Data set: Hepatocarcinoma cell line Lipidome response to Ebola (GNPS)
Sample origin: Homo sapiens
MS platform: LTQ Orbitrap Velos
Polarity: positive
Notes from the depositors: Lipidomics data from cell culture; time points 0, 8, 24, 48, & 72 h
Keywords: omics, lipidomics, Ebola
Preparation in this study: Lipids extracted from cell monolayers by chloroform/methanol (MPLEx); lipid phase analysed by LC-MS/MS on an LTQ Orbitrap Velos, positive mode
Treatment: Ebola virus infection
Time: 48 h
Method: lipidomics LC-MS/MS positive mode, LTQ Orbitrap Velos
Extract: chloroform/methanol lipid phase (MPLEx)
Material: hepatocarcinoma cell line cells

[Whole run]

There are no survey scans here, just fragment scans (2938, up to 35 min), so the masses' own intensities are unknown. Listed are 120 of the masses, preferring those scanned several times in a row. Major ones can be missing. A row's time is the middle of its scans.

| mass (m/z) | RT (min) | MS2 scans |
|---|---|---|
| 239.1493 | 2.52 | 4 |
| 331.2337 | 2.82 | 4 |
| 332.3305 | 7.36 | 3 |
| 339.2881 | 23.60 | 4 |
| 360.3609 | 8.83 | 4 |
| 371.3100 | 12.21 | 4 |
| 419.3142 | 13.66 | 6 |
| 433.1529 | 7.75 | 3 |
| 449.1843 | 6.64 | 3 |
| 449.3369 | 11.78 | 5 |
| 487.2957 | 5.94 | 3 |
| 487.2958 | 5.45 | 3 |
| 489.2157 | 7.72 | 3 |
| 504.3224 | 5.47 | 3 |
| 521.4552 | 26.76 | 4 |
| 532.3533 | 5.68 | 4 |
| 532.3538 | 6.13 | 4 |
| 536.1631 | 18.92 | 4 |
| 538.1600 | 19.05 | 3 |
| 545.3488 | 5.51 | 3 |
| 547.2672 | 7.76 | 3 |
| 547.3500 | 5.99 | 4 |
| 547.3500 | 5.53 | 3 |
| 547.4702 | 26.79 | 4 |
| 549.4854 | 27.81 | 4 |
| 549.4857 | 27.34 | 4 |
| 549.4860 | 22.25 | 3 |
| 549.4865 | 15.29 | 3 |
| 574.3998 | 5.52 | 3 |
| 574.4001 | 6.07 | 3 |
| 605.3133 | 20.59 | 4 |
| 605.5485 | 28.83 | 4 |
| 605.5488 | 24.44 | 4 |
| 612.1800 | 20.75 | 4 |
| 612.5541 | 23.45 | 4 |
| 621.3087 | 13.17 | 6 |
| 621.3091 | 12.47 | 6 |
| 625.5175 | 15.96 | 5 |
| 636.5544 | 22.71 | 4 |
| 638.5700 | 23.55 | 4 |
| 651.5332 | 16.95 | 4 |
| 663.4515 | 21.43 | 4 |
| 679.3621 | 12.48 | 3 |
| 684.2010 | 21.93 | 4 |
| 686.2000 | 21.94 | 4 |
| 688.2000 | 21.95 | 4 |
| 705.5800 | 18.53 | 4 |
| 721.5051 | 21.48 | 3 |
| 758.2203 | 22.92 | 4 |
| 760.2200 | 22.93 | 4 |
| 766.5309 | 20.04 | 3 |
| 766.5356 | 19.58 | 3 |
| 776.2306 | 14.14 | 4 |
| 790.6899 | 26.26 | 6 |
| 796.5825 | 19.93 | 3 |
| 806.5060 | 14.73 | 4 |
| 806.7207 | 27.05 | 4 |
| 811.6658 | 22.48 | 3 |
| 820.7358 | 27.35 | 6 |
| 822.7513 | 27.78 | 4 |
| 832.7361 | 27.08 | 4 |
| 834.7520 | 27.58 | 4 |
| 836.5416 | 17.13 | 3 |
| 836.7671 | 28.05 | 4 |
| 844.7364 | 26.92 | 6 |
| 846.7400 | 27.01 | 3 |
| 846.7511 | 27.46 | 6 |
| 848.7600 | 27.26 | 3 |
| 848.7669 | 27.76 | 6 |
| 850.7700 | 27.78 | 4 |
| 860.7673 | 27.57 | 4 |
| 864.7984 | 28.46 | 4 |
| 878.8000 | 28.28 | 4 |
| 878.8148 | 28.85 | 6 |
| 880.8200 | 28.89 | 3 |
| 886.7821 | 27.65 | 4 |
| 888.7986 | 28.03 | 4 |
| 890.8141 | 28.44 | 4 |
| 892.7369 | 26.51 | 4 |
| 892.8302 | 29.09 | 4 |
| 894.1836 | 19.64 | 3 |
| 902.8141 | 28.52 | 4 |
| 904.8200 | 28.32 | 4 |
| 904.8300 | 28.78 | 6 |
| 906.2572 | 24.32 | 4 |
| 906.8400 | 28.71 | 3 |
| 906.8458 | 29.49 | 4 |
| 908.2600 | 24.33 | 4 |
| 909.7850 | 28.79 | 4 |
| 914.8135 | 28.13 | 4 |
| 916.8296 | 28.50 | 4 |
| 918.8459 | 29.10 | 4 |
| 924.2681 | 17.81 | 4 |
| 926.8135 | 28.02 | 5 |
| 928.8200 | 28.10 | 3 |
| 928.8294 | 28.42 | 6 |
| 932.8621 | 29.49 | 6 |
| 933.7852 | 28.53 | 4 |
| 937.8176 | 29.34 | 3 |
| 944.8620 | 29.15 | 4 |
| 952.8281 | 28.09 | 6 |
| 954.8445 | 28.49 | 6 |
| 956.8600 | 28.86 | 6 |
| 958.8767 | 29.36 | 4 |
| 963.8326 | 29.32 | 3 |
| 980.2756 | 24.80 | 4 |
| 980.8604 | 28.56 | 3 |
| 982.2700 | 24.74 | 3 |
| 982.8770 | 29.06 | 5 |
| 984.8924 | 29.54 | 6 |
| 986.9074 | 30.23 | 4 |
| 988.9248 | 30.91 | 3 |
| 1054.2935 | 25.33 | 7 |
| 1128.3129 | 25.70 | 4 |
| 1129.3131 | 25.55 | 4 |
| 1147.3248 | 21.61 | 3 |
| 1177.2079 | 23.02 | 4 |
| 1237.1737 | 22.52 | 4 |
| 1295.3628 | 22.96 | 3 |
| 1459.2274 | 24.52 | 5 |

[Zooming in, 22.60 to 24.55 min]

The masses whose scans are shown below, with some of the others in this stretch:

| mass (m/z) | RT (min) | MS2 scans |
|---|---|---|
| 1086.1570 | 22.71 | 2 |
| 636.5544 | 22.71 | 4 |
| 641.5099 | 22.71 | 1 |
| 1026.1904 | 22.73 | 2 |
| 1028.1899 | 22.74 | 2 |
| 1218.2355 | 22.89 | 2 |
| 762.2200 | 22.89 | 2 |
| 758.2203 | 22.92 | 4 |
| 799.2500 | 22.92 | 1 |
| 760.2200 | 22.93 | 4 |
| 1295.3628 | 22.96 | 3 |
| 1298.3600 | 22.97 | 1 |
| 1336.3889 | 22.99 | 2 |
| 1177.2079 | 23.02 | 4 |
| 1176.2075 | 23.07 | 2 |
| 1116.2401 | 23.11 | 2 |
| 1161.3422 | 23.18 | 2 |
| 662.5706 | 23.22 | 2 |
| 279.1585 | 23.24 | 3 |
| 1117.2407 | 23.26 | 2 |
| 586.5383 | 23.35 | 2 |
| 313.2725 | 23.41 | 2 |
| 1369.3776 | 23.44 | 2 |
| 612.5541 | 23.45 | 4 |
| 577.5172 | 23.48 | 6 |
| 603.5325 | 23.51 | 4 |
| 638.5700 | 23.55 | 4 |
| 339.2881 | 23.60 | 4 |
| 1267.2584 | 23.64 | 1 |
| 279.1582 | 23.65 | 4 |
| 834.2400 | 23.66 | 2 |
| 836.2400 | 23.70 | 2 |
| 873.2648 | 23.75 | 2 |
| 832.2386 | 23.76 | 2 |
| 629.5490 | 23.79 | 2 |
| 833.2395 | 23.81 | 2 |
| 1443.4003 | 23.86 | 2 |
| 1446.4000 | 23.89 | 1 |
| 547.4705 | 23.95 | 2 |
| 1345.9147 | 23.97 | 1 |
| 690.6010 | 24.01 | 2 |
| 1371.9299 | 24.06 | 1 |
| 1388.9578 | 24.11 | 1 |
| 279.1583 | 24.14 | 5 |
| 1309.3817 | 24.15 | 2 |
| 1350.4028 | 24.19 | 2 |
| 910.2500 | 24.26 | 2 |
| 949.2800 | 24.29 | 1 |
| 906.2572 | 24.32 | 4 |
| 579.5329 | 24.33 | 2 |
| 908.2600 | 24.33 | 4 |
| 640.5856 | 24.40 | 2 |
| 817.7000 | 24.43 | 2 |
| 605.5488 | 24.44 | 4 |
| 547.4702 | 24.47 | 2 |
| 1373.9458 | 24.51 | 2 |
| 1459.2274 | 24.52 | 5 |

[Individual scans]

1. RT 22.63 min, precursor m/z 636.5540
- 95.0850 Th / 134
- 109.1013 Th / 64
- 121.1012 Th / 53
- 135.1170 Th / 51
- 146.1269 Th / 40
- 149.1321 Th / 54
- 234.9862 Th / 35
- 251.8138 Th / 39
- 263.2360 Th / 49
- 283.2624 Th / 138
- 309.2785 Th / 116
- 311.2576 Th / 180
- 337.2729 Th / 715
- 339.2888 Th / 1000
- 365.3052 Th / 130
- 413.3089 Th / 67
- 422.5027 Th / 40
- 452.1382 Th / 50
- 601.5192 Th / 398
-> diacylglycerol; DG 18:1_18:2; C39H70O5; [M+NH4]+.
Peak assignments: 95.0850: C7H11+; 109.1013: C8H13+; 121.1012: C9H13+; 135.1170: C10H15+; 149.1321: C11H17+; 263.2360: C18H31O+; 283.2624: C18H35O2+; 309.2785: C20H37O2+; 311.2576: C19H35O3+; 337.2729: C21H37O3+; 339.2888: C21H39O3+; 365.3052: C23H41O3+; 601.5192: C39H69O4+ (loss of H2O + NH3)

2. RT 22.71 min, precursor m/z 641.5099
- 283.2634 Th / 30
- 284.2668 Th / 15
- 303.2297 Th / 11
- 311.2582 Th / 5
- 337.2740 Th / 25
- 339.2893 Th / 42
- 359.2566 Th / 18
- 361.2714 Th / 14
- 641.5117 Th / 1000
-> Elutes with scan 1, and together they fit one molecule, C39H70O5, as [M+NH4]+ there and [M+Na]+ here. That would make the ion C39H70NaO5+.
Peak assignments: 283.2634: C18H35O2+; 303.2297: C18H32NaO2+; 311.2582: C19H35O3+; 337.2740: C21H37O3+; 339.2893: C21H39O3+; 361.2714: C21H38NaO3+; 641.5117: C39H70NaO5+ precursor

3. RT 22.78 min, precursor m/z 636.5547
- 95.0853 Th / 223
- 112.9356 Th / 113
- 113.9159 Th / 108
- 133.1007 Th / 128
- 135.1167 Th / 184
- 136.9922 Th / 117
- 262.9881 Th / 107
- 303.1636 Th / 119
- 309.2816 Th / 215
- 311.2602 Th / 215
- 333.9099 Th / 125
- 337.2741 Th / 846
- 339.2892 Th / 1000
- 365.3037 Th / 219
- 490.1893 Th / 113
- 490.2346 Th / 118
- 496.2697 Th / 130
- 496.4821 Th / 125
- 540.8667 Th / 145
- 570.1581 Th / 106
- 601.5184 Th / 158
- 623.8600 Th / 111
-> Ion formula C39H74NO5+; adduct and structure open. (p = 1.00). Likely class: Glycerolipids.
Peak assignments: 95.0853: C7H11+; 133.1007: C10H13+; 135.1167: C10H15+; 311.2602: C22H33N+•; 337.2741: C21H37O3+; 339.2892: C21H39O3+; 365.3037: C23H41O3+; 601.5184: C39H69O4+ (loss of H2O + NH3)

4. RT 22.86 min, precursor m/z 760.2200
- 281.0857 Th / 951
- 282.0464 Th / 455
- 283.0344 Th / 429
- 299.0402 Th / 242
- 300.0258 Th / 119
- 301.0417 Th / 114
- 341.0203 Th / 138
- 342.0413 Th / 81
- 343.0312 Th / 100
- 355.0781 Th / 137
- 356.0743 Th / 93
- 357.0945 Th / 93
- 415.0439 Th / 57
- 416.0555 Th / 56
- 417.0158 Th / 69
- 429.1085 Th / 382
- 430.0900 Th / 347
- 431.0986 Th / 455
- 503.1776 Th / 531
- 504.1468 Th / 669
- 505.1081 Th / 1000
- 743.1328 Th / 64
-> Likely siloxane background ion. A better scan would help confirm this. (p = 0.93)

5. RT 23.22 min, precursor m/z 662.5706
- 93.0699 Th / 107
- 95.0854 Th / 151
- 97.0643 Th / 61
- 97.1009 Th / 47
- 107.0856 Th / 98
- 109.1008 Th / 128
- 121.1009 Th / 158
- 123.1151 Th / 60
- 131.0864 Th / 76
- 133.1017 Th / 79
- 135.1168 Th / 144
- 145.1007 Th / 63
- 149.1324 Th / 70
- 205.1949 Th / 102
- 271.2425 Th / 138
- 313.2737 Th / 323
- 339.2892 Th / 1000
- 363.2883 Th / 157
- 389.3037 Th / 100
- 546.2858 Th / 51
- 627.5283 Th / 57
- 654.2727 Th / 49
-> Likely formula C41H72O5 ([M+NH4]+, ion C41H76NO5+). (p = 0.97). Likely class: Glycerolipids.
Peak assignments: 93.0699: C7H9+; 95.0854: C7H11+; 97.0643: C6H9O+; 97.1009: C7H13+; 107.0856: C8H11+; 109.1008: C8H13+; 121.1009: C9H13+; 131.0864: C10H11+; 133.1017: C10H13+; 135.1168: C10H15+; 145.1007: C11H13+; 149.1324: C11H17+; 205.1949: C15H25+; 271.2425: C20H31+; 313.2737: C19H37O3+; 339.2892: C21H39O3+; 363.2883: C23H39O3+; 389.3037: C25H41O3+

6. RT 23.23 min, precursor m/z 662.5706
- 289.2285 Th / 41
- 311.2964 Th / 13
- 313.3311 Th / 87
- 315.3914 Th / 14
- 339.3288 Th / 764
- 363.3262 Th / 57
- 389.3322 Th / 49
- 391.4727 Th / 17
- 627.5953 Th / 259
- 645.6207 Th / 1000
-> Best ion formula, uncertain: C41H76NO5+. Much of the strong signal is not assigned to this ion.

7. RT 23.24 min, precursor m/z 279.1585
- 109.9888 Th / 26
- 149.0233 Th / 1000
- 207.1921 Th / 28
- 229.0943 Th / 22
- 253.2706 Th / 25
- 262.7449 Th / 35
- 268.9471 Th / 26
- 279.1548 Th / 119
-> Likely formula C16H22O4 ([M+H]+, ion C16H23O4+). (p = 0.90). Likely class: Benzene and substituted derivatives.
Peak assignments: 149.0233: C8H5O3+
Chance of each structure for C16H22O4 [M+H]+: Dibutyl phthalate, CCCCOC(=O)c1ccccc1C(=O)OCCCC, p=0.26; Diisobutyl phthalate, CC(C)COC(=O)c1ccccc1C(=O)OCC(C)C, p=0.07; Octyl hydrogen phthalate, CCCCCCCCOC(=O)c1ccccc1C(=O)O, p=0.06; not listed, p=0.61

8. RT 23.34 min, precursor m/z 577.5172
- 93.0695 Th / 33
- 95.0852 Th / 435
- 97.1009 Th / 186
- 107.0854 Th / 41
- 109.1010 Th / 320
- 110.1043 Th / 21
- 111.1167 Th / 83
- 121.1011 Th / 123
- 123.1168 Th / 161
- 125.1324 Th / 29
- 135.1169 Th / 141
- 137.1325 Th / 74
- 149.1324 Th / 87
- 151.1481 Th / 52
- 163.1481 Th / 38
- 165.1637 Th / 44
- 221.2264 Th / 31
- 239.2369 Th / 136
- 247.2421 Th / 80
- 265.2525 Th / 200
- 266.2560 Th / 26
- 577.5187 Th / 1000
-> Ion formula C37H69O4+; adduct and structure open. (p = 1.00). Likely class: Glycerolipids.
Peak assignments: 93.0695: C7H9+; 95.0852: C7H11+; 97.1009: C7H13+; 107.0854: C8H11+; 109.1010: C8H13+; 111.1167: C8H15+; 121.1011: C9H13+; 123.1168: C9H15+; 125.1324: C9H17+; 135.1169: C10H15+; 137.1325: C10H17+; 149.1324: C11H17+; 151.1481: C11H19+; 163.1481: C12H19+; 165.1637: C12H21+; 221.2264: C16H29+; 239.2369: C16H31O+; 247.2421: C18H31+; 265.2525: C18H33O+; 577.5187: C37H69O4+ precursor

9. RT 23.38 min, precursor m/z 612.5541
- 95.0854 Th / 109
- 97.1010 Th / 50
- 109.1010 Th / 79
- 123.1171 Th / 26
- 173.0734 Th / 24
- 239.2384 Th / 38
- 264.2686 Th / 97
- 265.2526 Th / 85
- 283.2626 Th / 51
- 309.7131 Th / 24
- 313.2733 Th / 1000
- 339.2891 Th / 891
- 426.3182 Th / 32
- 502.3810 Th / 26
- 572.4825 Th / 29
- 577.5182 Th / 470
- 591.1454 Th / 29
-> diacylglycerol; DG 16:0_18:1; C37H70O5; [M+NH4]+.
Peak assignments: 95.0854: C7H11+; 97.1010: C7H13+; 109.1010: C8H13+; 264.2686: C18H34N+; 265.2526: C18H33O+; 283.2626: C18H35O2+; 313.2733: C19H37O3+; 339.2891: C21H39O3+; 577.5182: C37H69O4+ (loss of H2O + NH3)

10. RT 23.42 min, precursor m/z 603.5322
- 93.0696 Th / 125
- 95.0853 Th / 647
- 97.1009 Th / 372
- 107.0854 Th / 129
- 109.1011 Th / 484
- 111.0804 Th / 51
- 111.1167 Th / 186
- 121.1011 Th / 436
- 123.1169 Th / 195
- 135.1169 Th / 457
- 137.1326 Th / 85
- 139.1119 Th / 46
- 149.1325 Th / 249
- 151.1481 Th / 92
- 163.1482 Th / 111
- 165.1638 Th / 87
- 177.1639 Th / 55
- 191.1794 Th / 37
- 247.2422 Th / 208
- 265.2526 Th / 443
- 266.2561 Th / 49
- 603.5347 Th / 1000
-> Ion formula C39H71O4+; adduct and structure open. (p = 1.00). Likely class: Glycerolipids.
Peak assignments: 93.0696: C7H9+; 95.0853: C7H11+; 97.1009: C7H13+; 107.0854: C8H11+; 109.1011: C8H13+; 111.0804: C7H11O+; 111.1167: C8H15+; 121.1011: C9H13+; 123.1169: C9H15+; 135.1169: C10H15+; 137.1326: C10H17+; 139.1119: C9H15O+; 149.1325: C11H17+; 151.1481: C11H19+; 163.1482: C12H19+; 165.1638: C12H21+; 177.1639: C13H21+; 191.1794: C14H23+; 247.2422: C18H31+; 265.2526: C18H33O+; 603.5347: C39H71O4+ precursor

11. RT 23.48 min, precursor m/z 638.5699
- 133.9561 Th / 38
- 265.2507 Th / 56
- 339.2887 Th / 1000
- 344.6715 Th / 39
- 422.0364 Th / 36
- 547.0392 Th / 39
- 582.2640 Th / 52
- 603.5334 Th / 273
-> Lipid: DG 18:1_18:1 (C39H72O5, [M+NH4]+).
Peak assignments: 339.2887: C21H39O3+; 603.5334: C39H71O4+ (loss of H2O + NH3)

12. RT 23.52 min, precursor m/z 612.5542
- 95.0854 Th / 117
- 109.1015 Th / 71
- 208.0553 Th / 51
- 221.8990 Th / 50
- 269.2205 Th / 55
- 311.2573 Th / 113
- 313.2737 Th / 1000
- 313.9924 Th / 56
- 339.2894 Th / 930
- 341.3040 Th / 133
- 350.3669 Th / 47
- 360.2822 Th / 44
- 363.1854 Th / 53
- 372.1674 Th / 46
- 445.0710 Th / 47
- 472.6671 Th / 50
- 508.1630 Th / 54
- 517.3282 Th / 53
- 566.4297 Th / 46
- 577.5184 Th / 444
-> Fragments are those of a diacylglycerol. Mass fits DG 16:0_18:1, C37H70O5, as [M+NH4]+.
Peak assignments: 95.0854: C7H11+; 109.1015: C8H13+; 311.2573: C19H35O3+; 313.2737: C19H37O3+; 339.2894: C21H39O3+; 341.3040: C21H41O3+; 577.5184: C37H69O4+ (loss of H2O + NH3)

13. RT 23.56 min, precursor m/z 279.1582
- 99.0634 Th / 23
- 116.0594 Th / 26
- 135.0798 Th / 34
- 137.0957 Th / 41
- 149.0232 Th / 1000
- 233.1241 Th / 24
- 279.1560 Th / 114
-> Likely formula C16H22O4 ([M+H]+, ion C16H23O4+). (p = 0.97). Likely class: Benzene and substituted derivatives.
Peak assignments: 137.0957: C9H13O+; 149.0232: C8H5O3+; 279.1560: C16H23O4+ precursor

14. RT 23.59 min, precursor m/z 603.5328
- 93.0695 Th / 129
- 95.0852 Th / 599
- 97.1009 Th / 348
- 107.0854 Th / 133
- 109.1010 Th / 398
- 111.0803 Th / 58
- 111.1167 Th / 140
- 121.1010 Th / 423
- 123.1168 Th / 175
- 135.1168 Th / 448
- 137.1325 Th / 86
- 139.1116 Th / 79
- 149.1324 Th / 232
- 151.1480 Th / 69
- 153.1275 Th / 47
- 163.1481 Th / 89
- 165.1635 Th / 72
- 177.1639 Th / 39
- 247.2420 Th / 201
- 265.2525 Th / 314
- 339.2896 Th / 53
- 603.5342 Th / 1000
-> Likely formula C39H72O5 ([M+H-H2O]+, ion C39H71O4+). (p = 0.96). Likely class: Glycerolipids.
Peak assignments: 93.0695: C7H9+; 95.0852: C7H11+; 97.1009: C7H13+; 107.0854: C8H11+; 109.1010: C8H13+; 111.0803: C7H11O+; 111.1167: C8H15+; 121.1010: C9H13+; 123.1168: C9H15+; 135.1168: C10H15+; 137.1325: C10H17+; 139.1116: C9H15O+; 149.1324: C11H17+; 151.1480: C11H19+; 153.1275: C10H17O+; 163.1481: C12H19+; 165.1635: C12H21+; 177.1639: C13H21+; 247.2420: C18H31+; 265.2525: C18H33O+; 339.2896: C21H39O3+; 603.5342: C39H71O4+ precursor

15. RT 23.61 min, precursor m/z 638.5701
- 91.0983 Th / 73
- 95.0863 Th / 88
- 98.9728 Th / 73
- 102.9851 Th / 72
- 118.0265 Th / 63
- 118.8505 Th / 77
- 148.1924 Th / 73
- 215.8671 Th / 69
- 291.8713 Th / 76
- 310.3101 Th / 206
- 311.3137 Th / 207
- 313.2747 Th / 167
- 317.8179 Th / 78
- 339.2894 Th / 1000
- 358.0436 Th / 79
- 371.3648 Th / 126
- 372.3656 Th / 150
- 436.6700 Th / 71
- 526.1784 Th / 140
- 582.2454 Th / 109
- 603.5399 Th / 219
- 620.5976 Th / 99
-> Ion formula C39H76NO5+; adduct and structure open. (p = 1.00). Likely class: Glycerolipids.
Peak assignments: 95.0863: C7H11+; 310.3101: C20H40NO+; 313.2747: C19H37O3+; 339.2894: C21H39O3+

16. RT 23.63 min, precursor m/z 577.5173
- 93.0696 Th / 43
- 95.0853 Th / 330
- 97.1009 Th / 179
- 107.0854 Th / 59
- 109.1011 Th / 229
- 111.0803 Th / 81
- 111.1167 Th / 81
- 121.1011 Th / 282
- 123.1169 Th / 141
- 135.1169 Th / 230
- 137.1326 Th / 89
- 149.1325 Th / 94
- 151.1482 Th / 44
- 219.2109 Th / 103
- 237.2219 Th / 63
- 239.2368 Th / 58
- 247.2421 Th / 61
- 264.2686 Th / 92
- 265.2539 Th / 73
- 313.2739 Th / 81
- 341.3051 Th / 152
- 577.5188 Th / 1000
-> Ion formula C37H69O4+; adduct and structure open. (p = 1.00). Likely class: Glycerolipids.
Peak assignments: 93.0696: C7H9+; 95.0853: C7H11+; 97.1009: C7H13+; 107.0854: C8H11+; 109.1011: C8H13+; 111.0803: C7H11O+; 111.1167: C8H15+; 121.1011: C9H13+; 123.1169: C9H15+; 135.1169: C10H15+; 137.1326: C10H17+; 149.1325: C11H17+; 151.1482: C11H19+; 219.2109: C16H27+; 237.2219: C16H29O+; 239.2368: C16H31O+; 247.2421: C18H31+; 313.2739: C19H37O3+; 341.3051: C21H41O3+; 577.5188: C37H69O4+ precursor

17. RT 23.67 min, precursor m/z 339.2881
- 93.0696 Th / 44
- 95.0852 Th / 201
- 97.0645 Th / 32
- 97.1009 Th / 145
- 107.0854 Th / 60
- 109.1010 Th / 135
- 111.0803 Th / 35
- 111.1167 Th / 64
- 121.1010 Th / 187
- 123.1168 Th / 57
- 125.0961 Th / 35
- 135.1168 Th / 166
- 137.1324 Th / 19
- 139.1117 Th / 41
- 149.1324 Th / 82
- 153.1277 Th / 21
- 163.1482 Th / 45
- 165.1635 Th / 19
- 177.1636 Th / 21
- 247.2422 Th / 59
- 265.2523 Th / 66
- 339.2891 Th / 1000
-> Ion formula C21H39O3+; adduct and structure open. (p = 1.00).
Peak assignments: 93.0696: C7H9+; 95.0852: C7H11+; 97.0645: C6H9O+; 97.1009: C7H13+; 107.0854: C8H11+; 109.1010: C8H13+; 111.0803: C7H11O+; 111.1167: C8H15+; 121.1010: C9H13+; 123.1168: C9H15+; 125.0961: C8H13O+; 135.1168: C10H15+; 137.1324: C10H17+; 139.1117: C9H15O+; 149.1324: C11H17+; 153.1277: C10H17O+; 163.1482: C12H19+; 165.1635: C12H21+; 177.1636: C13H21+; 247.2422: C18H31+ (loss of C3H8O3); 265.2523: C18H33O+ (loss of C3H6O2); 339.2891: C21H39O3+ precursor

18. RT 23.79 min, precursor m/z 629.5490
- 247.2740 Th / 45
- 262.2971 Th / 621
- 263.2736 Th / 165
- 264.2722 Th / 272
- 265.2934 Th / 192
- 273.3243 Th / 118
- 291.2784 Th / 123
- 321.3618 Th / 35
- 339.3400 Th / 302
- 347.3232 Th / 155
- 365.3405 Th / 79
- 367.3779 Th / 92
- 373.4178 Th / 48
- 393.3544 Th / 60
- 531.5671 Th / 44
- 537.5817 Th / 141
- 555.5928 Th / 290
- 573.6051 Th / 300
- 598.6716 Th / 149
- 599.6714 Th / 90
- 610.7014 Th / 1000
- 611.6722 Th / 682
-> Ion formula C41H73O4+; adduct and structure open. A better scan would help confirm this. Much of the strong signal is not assigned to this ion.

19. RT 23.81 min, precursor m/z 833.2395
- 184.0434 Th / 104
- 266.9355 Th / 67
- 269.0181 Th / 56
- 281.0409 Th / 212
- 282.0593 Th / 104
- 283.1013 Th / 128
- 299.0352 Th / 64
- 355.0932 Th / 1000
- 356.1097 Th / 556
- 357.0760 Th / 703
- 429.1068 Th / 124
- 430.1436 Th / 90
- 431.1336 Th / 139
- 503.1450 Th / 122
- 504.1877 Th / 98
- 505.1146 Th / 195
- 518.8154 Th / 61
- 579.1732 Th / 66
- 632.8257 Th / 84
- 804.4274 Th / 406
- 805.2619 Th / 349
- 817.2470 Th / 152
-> Likely siloxane background ion. A better scan would help confirm this. (p = 0.93)

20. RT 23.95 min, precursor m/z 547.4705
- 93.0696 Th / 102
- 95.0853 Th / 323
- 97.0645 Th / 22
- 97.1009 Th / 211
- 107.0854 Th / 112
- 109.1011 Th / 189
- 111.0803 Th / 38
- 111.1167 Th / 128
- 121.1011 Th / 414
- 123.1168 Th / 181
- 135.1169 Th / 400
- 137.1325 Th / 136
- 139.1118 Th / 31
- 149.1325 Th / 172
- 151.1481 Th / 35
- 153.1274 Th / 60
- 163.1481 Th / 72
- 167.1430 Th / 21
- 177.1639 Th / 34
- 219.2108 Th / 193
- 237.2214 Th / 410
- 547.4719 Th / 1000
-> Likely formula C35H64O5 ([M+H-H2O]+, ion C35H63O4+). (p = 0.92). Likely class: Glycerolipids.
Peak assignments: 93.0696: C7H9+; 95.0853: C7H11+; 97.0645: C6H9O+; 97.1009: C7H13+; 107.0854: C8H11+; 109.1011: C8H13+; 111.0803: C7H11O+; 111.1167: C8H15+; 121.1011: C9H13+; 123.1168: C9H15+; 135.1169: C10H15+; 137.1325: C10H17+; 139.1118: C9H15O+; 149.1325: C11H17+; 151.1481: C11H19+; 153.1274: C10H17O+; 163.1481: C12H19+; 167.1430: C11H19O+; 177.1639: C13H21+; 219.2108: C16H27+; 237.2214: C16H29O+; 547.4719: C35H63O4+ precursor

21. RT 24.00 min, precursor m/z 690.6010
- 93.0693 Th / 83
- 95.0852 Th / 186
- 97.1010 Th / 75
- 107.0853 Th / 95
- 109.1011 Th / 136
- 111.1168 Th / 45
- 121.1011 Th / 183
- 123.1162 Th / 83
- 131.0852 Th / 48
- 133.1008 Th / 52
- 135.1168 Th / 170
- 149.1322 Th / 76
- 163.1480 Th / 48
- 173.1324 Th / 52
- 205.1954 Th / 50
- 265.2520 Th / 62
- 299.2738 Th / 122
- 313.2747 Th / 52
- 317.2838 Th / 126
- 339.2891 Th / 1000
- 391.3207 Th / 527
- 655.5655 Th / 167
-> DG 18:1_22:3, C43H76O5, [M+NH4]+; diacylglycerol by its class-specific fragments.
Peak assignments: 93.0693: C7H9+; 95.0852: C7H11+; 97.1010: C7H13+; 107.0853: C8H11+; 109.1011: C8H13+; 111.1168: C8H15+; 121.1011: C9H13+; 123.1162: C9H15+; 131.0852: C10H11+; 133.1008: C10H13+; 135.1168: C10H15+; 149.1322: C11H17+; 163.1480: C12H19+; 173.1324: C13H17+; 205.1954: C15H25+; 265.2520: C18H33O+; 299.2738: C22H35+; 317.2838: C22H37O+; 339.2891: C21H39O3+; 391.3207: C25H43O3+; 655.5655: C43H75O4+ (loss of H2O + NH3)

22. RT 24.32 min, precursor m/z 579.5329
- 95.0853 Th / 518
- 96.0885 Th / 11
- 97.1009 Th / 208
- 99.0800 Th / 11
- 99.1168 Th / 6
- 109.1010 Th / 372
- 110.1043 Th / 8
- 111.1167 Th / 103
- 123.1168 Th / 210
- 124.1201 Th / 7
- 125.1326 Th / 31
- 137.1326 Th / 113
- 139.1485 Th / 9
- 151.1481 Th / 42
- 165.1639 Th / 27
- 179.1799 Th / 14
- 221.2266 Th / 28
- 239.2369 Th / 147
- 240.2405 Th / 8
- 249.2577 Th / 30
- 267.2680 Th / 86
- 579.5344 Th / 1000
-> Ion formula C37H71O4+; adduct and structure open. (p = 1.00). Likely class: Glycerolipids.
Peak assignments: 95.0853: C7H11+; 97.1009: C7H13+; 109.1010: C8H13+; 111.1167: C8H15+; 123.1168: C9H15+; 125.1326: C9H17+; 137.1326: C10H17+; 151.1481: C11H19+; 165.1639: C12H21+; 221.2266: C16H29+; 239.2369: C16H31O+; 249.2577: C18H33+; 267.2680: C18H35O+; 579.5344: C37H71O4+ precursor

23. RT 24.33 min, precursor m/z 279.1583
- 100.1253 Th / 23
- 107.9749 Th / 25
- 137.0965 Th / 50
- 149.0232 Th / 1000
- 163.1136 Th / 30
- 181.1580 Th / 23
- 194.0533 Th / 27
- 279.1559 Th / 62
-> Likely formula C16H22O4 ([M+H]+, ion C16H23O4+). (p = 0.96). Likely class: Benzene and substituted derivatives.
Peak assignments: 137.0965: C9H13O+; 149.0232: C8H5O3+; 279.1559: C16H23O4+ precursor

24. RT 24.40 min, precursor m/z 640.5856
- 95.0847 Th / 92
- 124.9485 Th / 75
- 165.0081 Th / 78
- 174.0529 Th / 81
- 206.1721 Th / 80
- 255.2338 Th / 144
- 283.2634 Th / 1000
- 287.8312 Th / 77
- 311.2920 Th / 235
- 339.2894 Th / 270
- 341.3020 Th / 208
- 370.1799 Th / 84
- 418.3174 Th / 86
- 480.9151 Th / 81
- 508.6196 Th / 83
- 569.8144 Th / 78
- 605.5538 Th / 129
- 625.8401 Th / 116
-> Best ion formula, uncertain: C39H78NO5+.
Peak assignments: 95.0847: C7H11+; 283.2634: C18H35O2+; 339.2894: C21H39O3+

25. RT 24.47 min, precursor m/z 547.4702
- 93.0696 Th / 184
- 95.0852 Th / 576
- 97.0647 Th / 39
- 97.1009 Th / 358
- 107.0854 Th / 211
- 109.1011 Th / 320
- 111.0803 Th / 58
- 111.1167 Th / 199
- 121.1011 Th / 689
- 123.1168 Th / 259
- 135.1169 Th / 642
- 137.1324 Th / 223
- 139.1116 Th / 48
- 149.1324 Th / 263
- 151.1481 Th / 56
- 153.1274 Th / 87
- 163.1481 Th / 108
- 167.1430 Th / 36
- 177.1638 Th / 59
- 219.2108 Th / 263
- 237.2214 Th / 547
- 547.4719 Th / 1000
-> Ion formula C35H63O4+; adduct and structure open. (p = 0.97). Likely class: Glycerolipids.
Peak assignments: 93.0696: C7H9+; 95.0852: C7H11+; 97.0647: C6H9O+; 97.1009: C7H13+; 107.0854: C8H11+; 109.1011: C8H13+; 111.0803: C7H11O+; 111.1167: C8H15+; 121.1011: C9H13+; 123.1168: C9H15+; 135.1169: C10H15+; 137.1324: C10H17+; 139.1116: C9H15O+; 149.1324: C11H17+; 151.1481: C11H19+; 153.1274: C10H17O+; 163.1481: C12H19+; 167.1430: C11H19O+; 177.1638: C13H21+; 219.2108: C16H27+; 237.2214: C16H29O+; 547.4719: C35H63O4+ precursor

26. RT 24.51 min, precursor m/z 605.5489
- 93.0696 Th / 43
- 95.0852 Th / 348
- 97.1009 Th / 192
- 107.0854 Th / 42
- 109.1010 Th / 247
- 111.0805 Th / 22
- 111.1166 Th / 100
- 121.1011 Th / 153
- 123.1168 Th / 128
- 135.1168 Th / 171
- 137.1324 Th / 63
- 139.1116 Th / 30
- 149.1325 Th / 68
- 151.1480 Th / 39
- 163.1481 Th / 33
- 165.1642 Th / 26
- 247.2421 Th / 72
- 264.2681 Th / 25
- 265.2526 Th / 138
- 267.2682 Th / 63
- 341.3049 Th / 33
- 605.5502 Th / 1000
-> Likely formula C39H74O5 ([M+H-H2O]+, ion C39H73O4+). (p = 0.95). Likely class: Glycerolipids.
Peak assignments: 93.0696: C7H9+; 95.0852: C7H11+; 97.1009: C7H13+; 107.0854: C8H11+; 109.1010: C8H13+; 111.0805: C7H11O+; 111.1166: C8H15+; 121.1011: C9H13+; 123.1168: C9H15+; 135.1168: C10H15+; 137.1324: C10H17+; 139.1116: C9H15O+; 149.1325: C11H17+; 151.1480: C11H19+; 163.1481: C12H19+; 165.1642: C12H21+; 247.2421: C18H31+; 265.2526: C18H33O+; 267.2682: C18H35O+; 341.3049: C21H41O3+; 605.5502: C39H73O4+ precursor

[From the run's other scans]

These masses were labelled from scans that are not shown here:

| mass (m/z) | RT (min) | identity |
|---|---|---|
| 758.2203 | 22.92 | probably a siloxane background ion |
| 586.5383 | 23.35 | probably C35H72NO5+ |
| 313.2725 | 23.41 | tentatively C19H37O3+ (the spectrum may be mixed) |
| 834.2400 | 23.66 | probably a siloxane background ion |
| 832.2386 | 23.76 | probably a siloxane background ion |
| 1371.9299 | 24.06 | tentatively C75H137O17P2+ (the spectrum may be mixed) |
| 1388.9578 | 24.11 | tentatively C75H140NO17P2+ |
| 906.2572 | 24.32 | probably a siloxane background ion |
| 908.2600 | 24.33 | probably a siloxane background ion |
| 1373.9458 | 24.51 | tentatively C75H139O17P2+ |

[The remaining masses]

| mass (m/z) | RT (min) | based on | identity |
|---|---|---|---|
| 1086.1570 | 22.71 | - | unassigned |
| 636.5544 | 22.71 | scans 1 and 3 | DG 18:1_18:2, C39H70O5 [M+NH4]+ |
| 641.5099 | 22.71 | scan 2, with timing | probably [M+Na]+ of the molecule that gives 636.5544 (DG 18:1_18:2) |
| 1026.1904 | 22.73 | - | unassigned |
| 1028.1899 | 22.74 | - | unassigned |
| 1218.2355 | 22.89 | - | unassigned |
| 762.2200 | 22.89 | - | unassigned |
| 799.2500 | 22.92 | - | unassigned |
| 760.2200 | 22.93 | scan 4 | probably a siloxane background ion |
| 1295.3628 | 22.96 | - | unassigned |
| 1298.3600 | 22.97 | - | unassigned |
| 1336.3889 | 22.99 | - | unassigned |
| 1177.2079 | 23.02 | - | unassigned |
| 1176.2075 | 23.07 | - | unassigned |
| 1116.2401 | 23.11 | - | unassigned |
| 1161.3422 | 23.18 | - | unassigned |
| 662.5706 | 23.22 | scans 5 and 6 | probably C41H72O5 [M+NH4]+ |
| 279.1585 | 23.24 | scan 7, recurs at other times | probably C16H22O4 [M+H]+ (perhaps background, or a peak's tail) |
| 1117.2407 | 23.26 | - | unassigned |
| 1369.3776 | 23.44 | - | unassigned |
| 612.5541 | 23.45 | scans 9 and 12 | DG 16:0_18:1, C37H70O5 [M+NH4]+ |
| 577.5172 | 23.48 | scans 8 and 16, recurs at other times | C37H69O4+ (perhaps background, or a peak's tail) |
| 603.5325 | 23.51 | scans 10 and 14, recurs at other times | probably C39H72O5 [M+H-H2O]+ (perhaps background, or a peak's tail) |
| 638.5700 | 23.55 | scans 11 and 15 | DG 18:1_18:1, C39H72O5 [M+NH4]+ |
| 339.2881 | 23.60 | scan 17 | C21H39O3+ |
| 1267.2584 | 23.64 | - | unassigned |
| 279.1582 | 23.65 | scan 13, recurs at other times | probably C16H22O4 [M+H]+ (perhaps background, or a peak's tail) |
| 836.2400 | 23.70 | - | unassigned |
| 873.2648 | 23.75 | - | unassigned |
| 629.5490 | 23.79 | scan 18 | probably C41H73O4+ (the spectrum may be mixed) |
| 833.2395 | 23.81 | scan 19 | probably a siloxane background ion |
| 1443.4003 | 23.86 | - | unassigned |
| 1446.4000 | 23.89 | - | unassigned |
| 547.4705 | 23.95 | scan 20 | probably C35H64O5 [M+H-H2O]+ |
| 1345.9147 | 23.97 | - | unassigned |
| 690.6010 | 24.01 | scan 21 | DG 18:1_22:3, C43H76O5 [M+NH4]+ |
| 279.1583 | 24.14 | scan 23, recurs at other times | probably C16H22O4 [M+H]+ (perhaps background, or a peak's tail) |
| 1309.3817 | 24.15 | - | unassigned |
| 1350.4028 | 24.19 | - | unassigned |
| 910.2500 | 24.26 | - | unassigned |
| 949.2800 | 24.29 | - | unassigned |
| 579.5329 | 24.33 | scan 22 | C37H71O4+ |
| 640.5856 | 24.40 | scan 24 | tentatively C39H78NO5+ |
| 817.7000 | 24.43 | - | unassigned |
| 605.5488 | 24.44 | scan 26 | probably C39H74O5 [M+H-H2O]+ |
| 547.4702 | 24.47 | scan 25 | C35H63O4+ |
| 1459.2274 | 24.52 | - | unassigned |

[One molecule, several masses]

- At 22.71 min, 2 masses probably come from one molecule, DG 18:1_18:2 (C39H70O5): 636.5544 [M+NH4]+ and 641.5099 [M+Na]+.